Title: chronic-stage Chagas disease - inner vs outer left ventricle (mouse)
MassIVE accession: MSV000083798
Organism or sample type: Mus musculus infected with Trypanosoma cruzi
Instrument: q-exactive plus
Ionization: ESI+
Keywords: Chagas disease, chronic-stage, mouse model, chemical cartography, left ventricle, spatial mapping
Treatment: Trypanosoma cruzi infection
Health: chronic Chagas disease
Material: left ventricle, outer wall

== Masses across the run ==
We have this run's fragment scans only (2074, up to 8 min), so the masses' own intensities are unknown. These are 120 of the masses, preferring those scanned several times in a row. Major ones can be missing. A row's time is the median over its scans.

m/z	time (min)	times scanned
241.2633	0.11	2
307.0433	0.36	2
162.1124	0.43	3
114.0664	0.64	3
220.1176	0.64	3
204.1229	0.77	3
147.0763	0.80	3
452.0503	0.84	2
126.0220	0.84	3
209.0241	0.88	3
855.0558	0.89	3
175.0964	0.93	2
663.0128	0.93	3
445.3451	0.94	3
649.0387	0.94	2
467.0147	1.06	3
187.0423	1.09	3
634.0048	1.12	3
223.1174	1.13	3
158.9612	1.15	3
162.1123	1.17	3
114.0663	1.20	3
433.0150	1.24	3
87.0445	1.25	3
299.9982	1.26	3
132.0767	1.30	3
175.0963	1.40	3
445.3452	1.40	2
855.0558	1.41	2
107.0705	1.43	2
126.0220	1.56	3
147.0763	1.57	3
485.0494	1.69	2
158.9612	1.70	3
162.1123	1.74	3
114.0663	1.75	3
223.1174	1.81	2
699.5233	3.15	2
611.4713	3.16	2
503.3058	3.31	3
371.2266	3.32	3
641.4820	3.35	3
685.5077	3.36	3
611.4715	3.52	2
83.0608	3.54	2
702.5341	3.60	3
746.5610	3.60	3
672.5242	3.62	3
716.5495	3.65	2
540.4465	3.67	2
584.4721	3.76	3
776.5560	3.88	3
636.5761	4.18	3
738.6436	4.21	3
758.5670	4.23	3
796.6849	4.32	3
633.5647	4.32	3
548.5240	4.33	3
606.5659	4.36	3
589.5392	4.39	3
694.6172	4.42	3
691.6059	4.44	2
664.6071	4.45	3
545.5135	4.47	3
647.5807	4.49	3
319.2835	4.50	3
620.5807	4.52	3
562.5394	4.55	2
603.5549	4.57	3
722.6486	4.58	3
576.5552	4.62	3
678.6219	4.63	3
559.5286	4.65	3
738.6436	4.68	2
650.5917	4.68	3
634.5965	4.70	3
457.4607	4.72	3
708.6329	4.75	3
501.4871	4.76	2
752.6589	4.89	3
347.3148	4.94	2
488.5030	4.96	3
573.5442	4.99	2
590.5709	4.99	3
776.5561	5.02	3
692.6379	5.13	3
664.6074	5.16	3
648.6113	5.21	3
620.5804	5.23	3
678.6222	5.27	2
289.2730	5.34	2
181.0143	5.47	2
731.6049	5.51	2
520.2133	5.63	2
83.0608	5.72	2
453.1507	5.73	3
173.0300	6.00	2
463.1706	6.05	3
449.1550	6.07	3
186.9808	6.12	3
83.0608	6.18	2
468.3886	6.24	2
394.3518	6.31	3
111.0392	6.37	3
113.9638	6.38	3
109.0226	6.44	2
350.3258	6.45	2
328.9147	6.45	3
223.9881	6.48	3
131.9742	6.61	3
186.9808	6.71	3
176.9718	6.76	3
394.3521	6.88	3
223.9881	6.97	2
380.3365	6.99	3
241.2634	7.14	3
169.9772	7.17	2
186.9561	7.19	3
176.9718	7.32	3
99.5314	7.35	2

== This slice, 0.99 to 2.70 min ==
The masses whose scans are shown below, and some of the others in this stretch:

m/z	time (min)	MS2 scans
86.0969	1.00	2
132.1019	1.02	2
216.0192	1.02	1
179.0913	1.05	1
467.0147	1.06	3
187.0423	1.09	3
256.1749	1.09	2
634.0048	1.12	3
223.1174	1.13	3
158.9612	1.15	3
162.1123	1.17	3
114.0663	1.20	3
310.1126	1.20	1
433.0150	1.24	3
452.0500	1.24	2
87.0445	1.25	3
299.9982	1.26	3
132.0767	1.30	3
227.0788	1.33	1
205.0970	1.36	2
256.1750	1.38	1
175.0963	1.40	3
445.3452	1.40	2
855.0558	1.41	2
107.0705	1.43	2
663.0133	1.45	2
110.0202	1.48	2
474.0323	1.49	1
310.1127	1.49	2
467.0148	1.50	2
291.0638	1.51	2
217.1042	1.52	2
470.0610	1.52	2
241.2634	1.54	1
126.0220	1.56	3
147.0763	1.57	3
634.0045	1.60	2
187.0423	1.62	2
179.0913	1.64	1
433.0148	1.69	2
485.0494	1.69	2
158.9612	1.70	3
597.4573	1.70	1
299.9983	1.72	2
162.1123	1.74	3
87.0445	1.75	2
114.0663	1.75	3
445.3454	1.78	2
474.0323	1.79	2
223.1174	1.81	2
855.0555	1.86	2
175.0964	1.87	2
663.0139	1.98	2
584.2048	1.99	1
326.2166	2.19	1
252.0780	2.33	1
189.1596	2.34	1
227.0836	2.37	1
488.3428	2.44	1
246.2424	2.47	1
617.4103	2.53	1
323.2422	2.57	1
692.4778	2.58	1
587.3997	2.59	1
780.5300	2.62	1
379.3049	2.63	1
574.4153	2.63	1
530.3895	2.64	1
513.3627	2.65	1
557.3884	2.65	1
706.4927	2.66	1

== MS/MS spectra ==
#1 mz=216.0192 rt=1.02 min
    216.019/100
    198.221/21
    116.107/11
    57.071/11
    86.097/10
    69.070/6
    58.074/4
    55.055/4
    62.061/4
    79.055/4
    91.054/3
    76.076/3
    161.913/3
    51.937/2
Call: Low-mass fragments fit 76.076 C3H10NO+, 62.061 C2H8NO+, 55.055 C4H7+.

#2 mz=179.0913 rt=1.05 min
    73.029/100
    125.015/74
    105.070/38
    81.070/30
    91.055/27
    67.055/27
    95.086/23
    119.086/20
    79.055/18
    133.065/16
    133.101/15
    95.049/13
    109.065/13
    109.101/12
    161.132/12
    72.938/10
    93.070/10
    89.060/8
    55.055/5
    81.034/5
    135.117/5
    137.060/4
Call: Tentative composition C7H15O5+.

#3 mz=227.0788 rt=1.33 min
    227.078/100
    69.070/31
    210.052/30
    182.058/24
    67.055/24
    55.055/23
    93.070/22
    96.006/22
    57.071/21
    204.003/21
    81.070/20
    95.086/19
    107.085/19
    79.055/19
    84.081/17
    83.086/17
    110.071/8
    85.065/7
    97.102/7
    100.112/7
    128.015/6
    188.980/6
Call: [M+Na]+ of C11H12N2O2, probably Tryptophan, NC(Cc1c[nH]c2ccccc12)C(=O)O. Estimated probability 0.72.
Annotated peaks: 55.055: C4H7+; 57.071: C4H9+; 67.055: C5H7+; 69.070: C5H9+; 79.055: C6H7+; 81.070: C6H9+; 84.081: C5H10N+; 85.065: C5H9O+; 93.070: C7H9+; 95.086: C7H11+; 96.006: C2H3NNaO2+; 107.085: C8H11+; 182.058: C10H9NNaO+ (loss of CH3NO); 210.052: C11H9NNaO2+ (loss of NH3); 227.078: C11H12N2NaO2+ precursor
Chance of each structure for C11H12N2O2 [M+Na]+: 0.72 Tryptophan, NC(Cc1c[nH]c2ccccc12)C(=O)O; 0.28 something else

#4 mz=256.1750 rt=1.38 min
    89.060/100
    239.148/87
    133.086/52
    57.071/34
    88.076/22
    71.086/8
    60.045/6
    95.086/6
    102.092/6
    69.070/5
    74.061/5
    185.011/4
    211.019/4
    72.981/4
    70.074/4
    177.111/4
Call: Composition C10H26NO6+; not identified further. Estimated probability 1.00.
Annotated peaks: 57.071: C4H9+; 69.070: C5H9+; 71.086: C5H11+; 89.060: C4H9O2+; 95.086: C7H11+; 239.148: C10H23O6+ (loss of NH3)

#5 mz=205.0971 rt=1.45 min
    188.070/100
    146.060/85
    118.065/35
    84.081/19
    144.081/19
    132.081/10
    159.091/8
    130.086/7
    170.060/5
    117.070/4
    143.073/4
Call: Appears at about the same time as scan 3, and together they fit one molecule, C11H12N2O2, as [M+Na]+ there and [M+H]+ here. Putatively Tryptophan (C11H12N2O2, [M+H]+): O=C(O)C(N)Cc1c[nH]c2ccccc12.
Annotated peaks: 117.070: C9H9+ (loss of C2H4N2O2); 118.065: C8H8N+ (*c1c[nH]c2ccccc12); 132.081: C9H10N+ (*Cc1c[nH]c2ccccc12); 144.081: C10H10N+ (loss of CH3NO2); 146.060: C9H8NO+ (loss of C2H5NO); 159.091: C10H11N2+ tryptophan immonium; 170.060: C11H8NO+ (loss of H2O + NH3); 188.070: C11H10NO2+ (loss of NH3)

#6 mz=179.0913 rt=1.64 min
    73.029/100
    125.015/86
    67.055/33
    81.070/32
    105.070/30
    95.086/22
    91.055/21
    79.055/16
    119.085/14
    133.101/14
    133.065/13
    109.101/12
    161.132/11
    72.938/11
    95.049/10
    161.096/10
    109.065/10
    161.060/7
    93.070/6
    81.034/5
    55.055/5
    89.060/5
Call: Tentative composition C7H15O5+.

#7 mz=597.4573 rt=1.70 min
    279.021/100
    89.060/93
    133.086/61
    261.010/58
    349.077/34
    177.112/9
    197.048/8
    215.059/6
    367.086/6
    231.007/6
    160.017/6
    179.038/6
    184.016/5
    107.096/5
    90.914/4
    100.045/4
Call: Tentative composition C31H65O10+. A better scan would help confirm this. Some main peaks are unassigned, so the spectrum may be mixed.

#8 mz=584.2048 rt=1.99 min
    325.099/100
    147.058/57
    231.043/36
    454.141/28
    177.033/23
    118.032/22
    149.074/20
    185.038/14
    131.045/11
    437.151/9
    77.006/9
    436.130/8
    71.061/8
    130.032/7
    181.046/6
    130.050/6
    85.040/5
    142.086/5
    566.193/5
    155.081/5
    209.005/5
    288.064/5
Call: Likely formula C21H37N5O10S2 ([M+H]+, ion C21H38N5O10S2+). Estimated probability 0.92.
Annotated peaks: 71.061: C3H7N2+; 77.006: C2H5OS+; 85.040: C3H5N2O+; 118.032: C4H8NOS+; 130.032: C5H8NOS+; 130.050: C5H8NO3+; 131.045: C4H7N2O3+; 142.086: C7H12NO2+; 147.058: C5H11N2OS+; 149.074: C5H13N2OS+; 155.081: C7H11N2O2+; 177.033: C5H9N2O3S+; 181.046: C4H9N2O6+; 185.038: C7H9N2O2S+; 288.064: C14H14N3S2+
Chance of each structure for C21H37N5O10S2 [M+H]+: 0.23 CC(C)(CO)C(O)C(=O)NCCC(=O)NCCSSCC(NC(=O)CCC(N)C(=O)O)C(=O)NCC(=O)O (in silico); 0.77 something else

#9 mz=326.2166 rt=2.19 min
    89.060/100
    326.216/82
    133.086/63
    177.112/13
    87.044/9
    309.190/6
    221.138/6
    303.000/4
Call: Likely formula C14H28O7 ([M+NH4]+, ion C14H32NO7+). Estimated probability 0.93.
Annotated peaks: 87.044: C4H7O2+; 89.060: C4H9O2+; 221.138: C10H21O5+; 326.216: C14H32NO7+ precursor
Chance of each structure: 0.45 21-Crown-7, C1COCCOCCOCCOCCOCCOCCO1 as [M+NH4]+; 0.12 C=COCCOCCOCCOCCOCCOCCO as [M+NH4]+; 0.07 2-methyl-1,3,6,9,12,15,18-heptaoxacycloicosane, CC1OCCOCCOCCOCCOCCOCCO1 as [M+NH4]+; 0.03 NCCOCCOCCOCCOCCOCCOCCO as [M+H]+; 0.33 something else

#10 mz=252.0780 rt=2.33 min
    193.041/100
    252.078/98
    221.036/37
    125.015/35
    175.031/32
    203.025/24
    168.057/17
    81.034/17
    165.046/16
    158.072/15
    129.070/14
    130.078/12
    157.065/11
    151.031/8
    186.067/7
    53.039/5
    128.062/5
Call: Likely formula C13H14ClNO2 ([M+H]+, ion C13H15ClNO2+). Estimated probability 0.98.
Annotated peaks: 53.039: C4H5+; 81.034: C5H5O+; 125.015: C7H6Cl+; 129.070: C10H9+; 130.078: C10H10+•; 151.031: C9H8Cl+; 157.065: C11H9O+ (loss of C2H6ClNO); 165.046: C10H10Cl+ (loss of C3H5NO2); 168.057: C9H11ClN+ (loss of C4H4O2); 175.031: C11H8Cl+ (loss of C2H7NO2); 193.041: C11H10ClO+ (loss of C2H5NO); 203.025: C12H8ClO+; 221.036: C12H10ClO2+ (loss of CH5N); 252.078: C13H15ClNO2+ precursor
Chance of each structure for C13H14ClNO2 [M+H]+: 0.07 CNC1(c2ccccc2Cl)CCC=C(O)C1=O (in silico); 0.04 CNC1(c2ccccc2Cl)CC(O)C=CC1=O (in silico); 0.89 something else

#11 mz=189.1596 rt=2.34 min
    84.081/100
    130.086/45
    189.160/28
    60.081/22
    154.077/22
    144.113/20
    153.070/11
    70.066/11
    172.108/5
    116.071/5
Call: Composition C9H21N2O2+; not identified further. Estimated probability 1.00.
Annotated peaks: 60.081: C3H10N+; 70.066: C4H8N+; 84.081: C5H10N+; 116.071: C5H10NO2+ (loss of C4H11N); 130.086: C6H12NO2+ (loss of C3H9N); 189.160: C9H21N2O2+ precursor

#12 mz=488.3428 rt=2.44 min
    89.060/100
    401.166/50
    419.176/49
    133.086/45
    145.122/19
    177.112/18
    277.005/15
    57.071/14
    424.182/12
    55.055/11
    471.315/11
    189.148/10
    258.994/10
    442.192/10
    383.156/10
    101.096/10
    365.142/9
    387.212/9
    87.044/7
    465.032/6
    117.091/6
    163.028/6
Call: Likely formula C22H46O10 ([M+NH4]+, ion C22H50NO10+). Estimated probability 0.98. Likely class: Organooxygen compounds.
Annotated peaks: 55.055: C4H7+; 57.071: C4H9+; 87.044: C4H7O2+; 89.060: C4H9O2+; 101.096: C6H13O+; 117.091: C6H13O2+; 145.122: C8H17O2+; 189.148: C10H21O3+
Chance of each structure for C22H46O10 [M+NH4]+: 0.49 CCCCOCCOCCOCCOCCOCCOCCOCCOCCOCCO; 0.51 something else

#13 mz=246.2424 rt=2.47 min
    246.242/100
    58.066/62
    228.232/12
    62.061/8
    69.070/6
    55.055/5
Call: Likely formula C14H31NO2 ([M+H]+, ion C14H32NO2+). Estimated probability 0.77.
Annotated peaks: 55.055: C4H7+; 58.066: C3H8N+; 62.061: C2H8NO+; 69.070: C5H9+; 228.232: C14H30NO+ (loss of H2O); 246.242: C14H32NO2+ precursor
Chance of each structure for C14H31NO2 [M+H]+: 0.21 2-hydroxy-N,N-dimethyldodecan-1-amine oxide, CCCCCCCCCCC(O)C[N+](C)(C)[O-]; 0.79 something else

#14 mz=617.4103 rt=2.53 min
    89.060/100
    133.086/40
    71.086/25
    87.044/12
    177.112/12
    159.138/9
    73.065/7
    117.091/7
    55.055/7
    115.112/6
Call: Composition C29H61O13+; not identified further. Estimated probability 0.96.
Annotated peaks: 55.055: C4H7+; 71.086: C5H11+; 73.065: C4H9O+; 87.044: C4H7O2+; 89.060: C4H9O2+; 115.112: C7H15O+; 117.091: C6H13O2+; 159.138: C9H19O2+

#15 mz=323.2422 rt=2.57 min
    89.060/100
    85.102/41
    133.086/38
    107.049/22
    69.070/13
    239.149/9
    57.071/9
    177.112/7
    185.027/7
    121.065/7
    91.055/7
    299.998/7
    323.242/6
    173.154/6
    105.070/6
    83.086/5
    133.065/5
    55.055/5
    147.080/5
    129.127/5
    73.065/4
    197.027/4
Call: Likely formula C16H34O6 ([M+H]+, ion C16H35O6+). Estimated probability 0.94.
Annotated peaks: 55.055: C4H7+; 57.071: C4H9+; 69.070: C5H9+; 73.065: C4H9O+; 83.086: C6H11+; 85.102: C6H13+; 89.060: C4H9O2+; 91.055: C7H7+; 105.070: C8H9+; 107.049: C7H7O+; 121.065: C8H9O+; 129.127: C8H17O+; 133.065: C9H9O+; 147.080: C10H11O+; 173.154: C10H21O2+; 239.149: C10H23O6+ (loss of C6H12); 323.242: C16H35O6+ precursor

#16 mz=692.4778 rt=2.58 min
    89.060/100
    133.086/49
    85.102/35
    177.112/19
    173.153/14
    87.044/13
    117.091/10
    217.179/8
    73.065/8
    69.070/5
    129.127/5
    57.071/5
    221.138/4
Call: Likely formula C32H66O14 ([M+NH4]+, ion C32H70NO14+). Estimated probability 0.93.
Annotated peaks: 57.071: C4H9+; 69.070: C5H9+; 73.065: C4H9O+; 85.102: C6H13+; 87.044: C4H7O2+; 89.060: C4H9O2+; 117.091: C6H13O2+; 129.127: C8H17O+; 173.153: C10H21O2+; 217.179: C12H25O3+; 221.138: C10H21O5+
Chance of each structure for C32H66O14 [M+NH4]+: 0.16 CCCCCCOCCOCCOCCOCCOCCOCCOCCOCCOCCOCCOCCOCCOCCO (in silico); 0.84 something else

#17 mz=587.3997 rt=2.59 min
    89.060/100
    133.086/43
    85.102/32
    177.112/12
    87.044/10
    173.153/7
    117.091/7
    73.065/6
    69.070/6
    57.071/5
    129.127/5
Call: Composition C28H59O12+; not identified further. Estimated probability 0.96.
Annotated peaks: 57.071: C4H9+; 69.070: C5H9+; 73.065: C4H9O+; 85.102: C6H13+; 87.044: C4H7O2+; 89.060: C4H9O2+; 117.091: C6H13O2+; 129.127: C8H17O+; 173.153: C10H21O2+

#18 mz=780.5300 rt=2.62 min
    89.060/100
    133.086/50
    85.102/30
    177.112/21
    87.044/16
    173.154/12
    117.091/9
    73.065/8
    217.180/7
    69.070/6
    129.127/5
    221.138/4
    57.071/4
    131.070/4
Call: Likely formula C36H74O16 ([M+NH4]+, ion C36H78NO16+). Estimated probability 0.94.
Annotated peaks: 57.071: C4H9+; 69.070: C5H9+; 73.065: C4H9O+; 85.102: C6H13+; 87.044: C4H7O2+; 89.060: C4H9O2+; 117.091: C6H13O2+; 129.127: C8H17O+; 131.070: C6H11O3+; 173.154: C10H21O2+; 217.180: C12H25O3+; 221.138: C10H21O5+
Chance of each structure for C36H74O16 [M+NH4]+: 0.48 CCCCCCOCCOCCOCCOCCOCCOCCOCCOCCOCCOCCOCCOCCOCCOCCOCCO; 0.52 something else

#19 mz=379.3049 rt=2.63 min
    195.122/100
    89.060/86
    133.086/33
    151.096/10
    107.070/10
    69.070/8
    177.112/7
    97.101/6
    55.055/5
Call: Likely formula C20H42O6 ([M+H]+, ion C20H43O6+). Estimated probability 0.99.
Annotated peaks: 55.055: C4H7+; 69.070: C5H9+; 89.060: C4H9O2+; 97.101: C7H13+; 107.070: C4H11O3+; 151.096: C6H15O4+; 195.122: C8H19O5+
Chance of each structure for C20H42O6 [M+H]+: 0.24 OCCCCCCCCCCCCOCCOCCOCCOCCO; 0.76 something else

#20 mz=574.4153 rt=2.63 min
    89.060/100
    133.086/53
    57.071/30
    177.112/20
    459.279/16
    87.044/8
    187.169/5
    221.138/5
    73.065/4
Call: Tentatively CCCCCCCOCCOCCOCCOCCOCCOCCOCCOCCOCCOCCO (C27H56O11, [M+NH4]+). Estimated probability 0.64. Likely class: Organooxygen compounds.
Annotated peaks: 57.071: C4H9+; 73.065: C4H9O+; 87.044: C4H7O2+; 89.060: C4H9O2+; 187.169: C11H23O2+; 221.138: C10H21O5+; 459.279: C20H43O11+
Chance of each structure for C27H56O11 [M+NH4]+: 0.64 CCCCCCCOCCOCCOCCOCCOCCOCCOCCOCCOCCOCCO; 0.36 something else

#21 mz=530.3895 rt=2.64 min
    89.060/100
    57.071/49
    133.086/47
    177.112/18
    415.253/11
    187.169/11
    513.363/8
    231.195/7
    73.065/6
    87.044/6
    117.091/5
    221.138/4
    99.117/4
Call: Tentatively CCCCCCCOCCOCCOCCOCCOCCOCCOCCOCCOCCO (C25H52O10, [M+NH4]+). Estimated probability 0.64. Likely class: Organooxygen compounds.
Annotated peaks: 57.071: C4H9+; 73.065: C4H9O+; 87.044: C4H7O2+; 89.060: C4H9O2+; 99.117: C7H15+; 117.091: C6H13O2+; 187.169: C11H23O2+; 221.138: C10H21O5+; 231.195: C13H27O3+; 415.253: C18H39O10+; 513.363: C25H53O10+ (loss of NH3)
Chance of each structure for C25H52O10 [M+NH4]+: 0.64 CCCCCCCOCCOCCOCCOCCOCCOCCOCCOCCOCCO; 0.36 something else

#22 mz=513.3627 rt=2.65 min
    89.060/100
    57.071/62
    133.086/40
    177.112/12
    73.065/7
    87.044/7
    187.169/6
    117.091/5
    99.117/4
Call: Appears at about the same time as scan 21, and the two masses fit one molecule, C25H52O10, as [M+NH4]+ there and [M+H]+ here. The ion is then C25H53O10+.
Annotated peaks: 57.071: C4H9+; 73.065: C4H9O+; 87.044: C4H7O2+; 89.060: C4H9O2+; 99.117: C7H15+; 117.091: C6H13O2+; 187.169: C11H23O2+

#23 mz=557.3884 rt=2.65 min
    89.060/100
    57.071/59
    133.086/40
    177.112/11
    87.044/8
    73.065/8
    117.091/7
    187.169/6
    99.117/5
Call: Appears at about the same time as scan 20, and the two masses fit one molecule, C27H56O11, as [M+NH4]+ there and [M+H]+ here. That would make the ion C27H57O11+.
Annotated peaks: 57.071: C4H9+; 73.065: C4H9O+; 87.044: C4H7O2+; 89.060: C4H9O2+; 99.117: C7H15+; 117.091: C6H13O2+; 187.169: C11H23O2+

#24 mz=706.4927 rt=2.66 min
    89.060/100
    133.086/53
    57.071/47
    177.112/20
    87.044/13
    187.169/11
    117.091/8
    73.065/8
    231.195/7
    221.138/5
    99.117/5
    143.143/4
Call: Likely formula C33H68O14 ([M+NH4]+, ion C33H72NO14+). Estimated probability 0.93.
Annotated peaks: 57.071: C4H9+; 73.065: C4H9O+; 87.044: C4H7O2+; 89.060: C4H9O2+; 99.117: C7H15+; 117.091: C6H13O2+; 143.143: C9H19O+; 187.169: C11H23O2+; 221.138: C10H21O5+; 231.195: C13H27O3+
Chance of each structure for C33H68O14 [M+NH4]+: 0.19 CCCCCCCOCCOCCOCCOCCOCCOCCOCCOCCOCCOCCOCCOCCOCCO (in silico); 0.81 something else

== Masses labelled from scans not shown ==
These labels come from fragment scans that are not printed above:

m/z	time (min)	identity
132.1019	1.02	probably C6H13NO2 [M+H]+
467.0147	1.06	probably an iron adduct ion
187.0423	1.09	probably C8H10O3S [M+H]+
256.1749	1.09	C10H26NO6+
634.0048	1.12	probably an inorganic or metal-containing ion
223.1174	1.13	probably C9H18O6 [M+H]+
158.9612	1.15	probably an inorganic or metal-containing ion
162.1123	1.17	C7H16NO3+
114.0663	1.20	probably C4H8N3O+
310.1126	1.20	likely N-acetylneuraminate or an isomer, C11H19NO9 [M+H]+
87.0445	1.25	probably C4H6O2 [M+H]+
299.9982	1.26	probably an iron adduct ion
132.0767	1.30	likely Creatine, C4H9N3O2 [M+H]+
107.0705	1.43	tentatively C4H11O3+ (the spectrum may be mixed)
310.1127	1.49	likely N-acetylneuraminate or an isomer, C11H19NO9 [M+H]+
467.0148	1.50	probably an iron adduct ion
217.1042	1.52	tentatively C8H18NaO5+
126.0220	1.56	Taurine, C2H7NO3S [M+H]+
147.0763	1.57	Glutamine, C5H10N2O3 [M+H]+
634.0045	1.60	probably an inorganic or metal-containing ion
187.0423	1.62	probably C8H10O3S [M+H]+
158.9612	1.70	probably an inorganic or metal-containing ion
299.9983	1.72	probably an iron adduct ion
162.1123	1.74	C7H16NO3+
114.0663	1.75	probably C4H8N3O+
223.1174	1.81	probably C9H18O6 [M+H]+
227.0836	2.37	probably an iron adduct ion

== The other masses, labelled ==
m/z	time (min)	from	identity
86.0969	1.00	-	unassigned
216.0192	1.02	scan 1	unassigned
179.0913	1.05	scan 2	tentatively C7H15O5+
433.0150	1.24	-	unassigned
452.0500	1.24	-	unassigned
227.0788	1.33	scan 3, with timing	probably [M+Na]+ of the molecule that gives 205.0970 (putatively Tryptophan)
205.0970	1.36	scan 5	putatively Tryptophan, C11H12N2O2 [M+H]+
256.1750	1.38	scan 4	C10H26NO6+
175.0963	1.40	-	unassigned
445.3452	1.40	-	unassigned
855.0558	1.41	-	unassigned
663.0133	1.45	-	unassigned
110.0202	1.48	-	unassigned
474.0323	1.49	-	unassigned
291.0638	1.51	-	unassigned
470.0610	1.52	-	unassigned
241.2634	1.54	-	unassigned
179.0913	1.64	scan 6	tentatively C7H15O5+
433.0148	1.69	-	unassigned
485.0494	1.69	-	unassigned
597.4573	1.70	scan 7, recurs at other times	tentatively C31H65O10+ (the spectrum may be mixed) (perhaps background, or a peak's tail)
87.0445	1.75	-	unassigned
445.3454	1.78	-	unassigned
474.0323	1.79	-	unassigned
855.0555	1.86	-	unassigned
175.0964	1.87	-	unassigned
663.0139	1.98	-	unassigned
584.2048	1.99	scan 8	probably C21H37N5O10S2 [M+H]+
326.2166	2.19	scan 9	probably C14H28O7 [M+NH4]+
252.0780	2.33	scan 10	probably C13H14ClNO2 [M+H]+
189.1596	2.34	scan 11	C9H21N2O2+
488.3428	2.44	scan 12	probably C22H46O10 [M+NH4]+, in a PEG-type series, so probably a contaminant
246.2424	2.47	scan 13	probably C14H31NO2 [M+H]+
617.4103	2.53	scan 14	C29H61O13+
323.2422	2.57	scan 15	probably C16H34O6 [M+H]+
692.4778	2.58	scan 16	probably C32H66O14 [M+NH4]+
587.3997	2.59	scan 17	C28H59O12+
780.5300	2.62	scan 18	probably C36H74O16 [M+NH4]+
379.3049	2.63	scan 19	probably C20H42O6 [M+H]+, in a PEG-type series, so probably a contaminant
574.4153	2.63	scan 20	tentatively CCCCCCCOCCOCCOCCOCCOCCOCCOCCOCCOCCOCCO, C27H56O11 [M+NH4]+, usually a lab contaminant
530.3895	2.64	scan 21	tentatively CCCCCCCOCCOCCOCCOCCOCCOCCOCCOCCOCCO, C25H52O10 [M+NH4]+, usually a lab contaminant
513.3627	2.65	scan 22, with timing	probably [M+H]+ of the molecule that gives 530.3895 (tentatively CCCCCCCOCCOCCOCCOCCOCCOCCOCCOCCOCCO), usually a lab contaminant
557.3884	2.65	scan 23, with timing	probably [M+H]+ of the molecule that gives 574.4153 (tentatively CCCCCCCOCCOCCOCCOCCOCCOCCOCCOCCOCCOCCO), usually a lab contaminant
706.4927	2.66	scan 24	probably C33H68O14 [M+NH4]+, in a PEG-type series, so probably a contaminant

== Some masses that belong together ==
- At 1.36 min, 2 masses probably come from one molecule, putatively Tryptophan (C11H12N2O2): 205.0970 [M+H]+ and 227.0788 [M+Na]+.
- At 2.63 min, 2 masses probably come from one molecule, tentatively CCCCCCCOCCOCCOCCOCCOCCOCCOCCOCCOCCOCCO (C27H56O11), usually a lab contaminant: 574.4153 [M+NH4]+ and 557.3884 [M+H]+.
- At 2.64 min, 2 masses probably come from one molecule, tentatively CCCCCCCOCCOCCOCCOCCOCCOCCOCCOCCOCCO (C25H52O10), usually a lab contaminant: 530.3895 [M+NH4]+ and 513.3627 [M+H]+.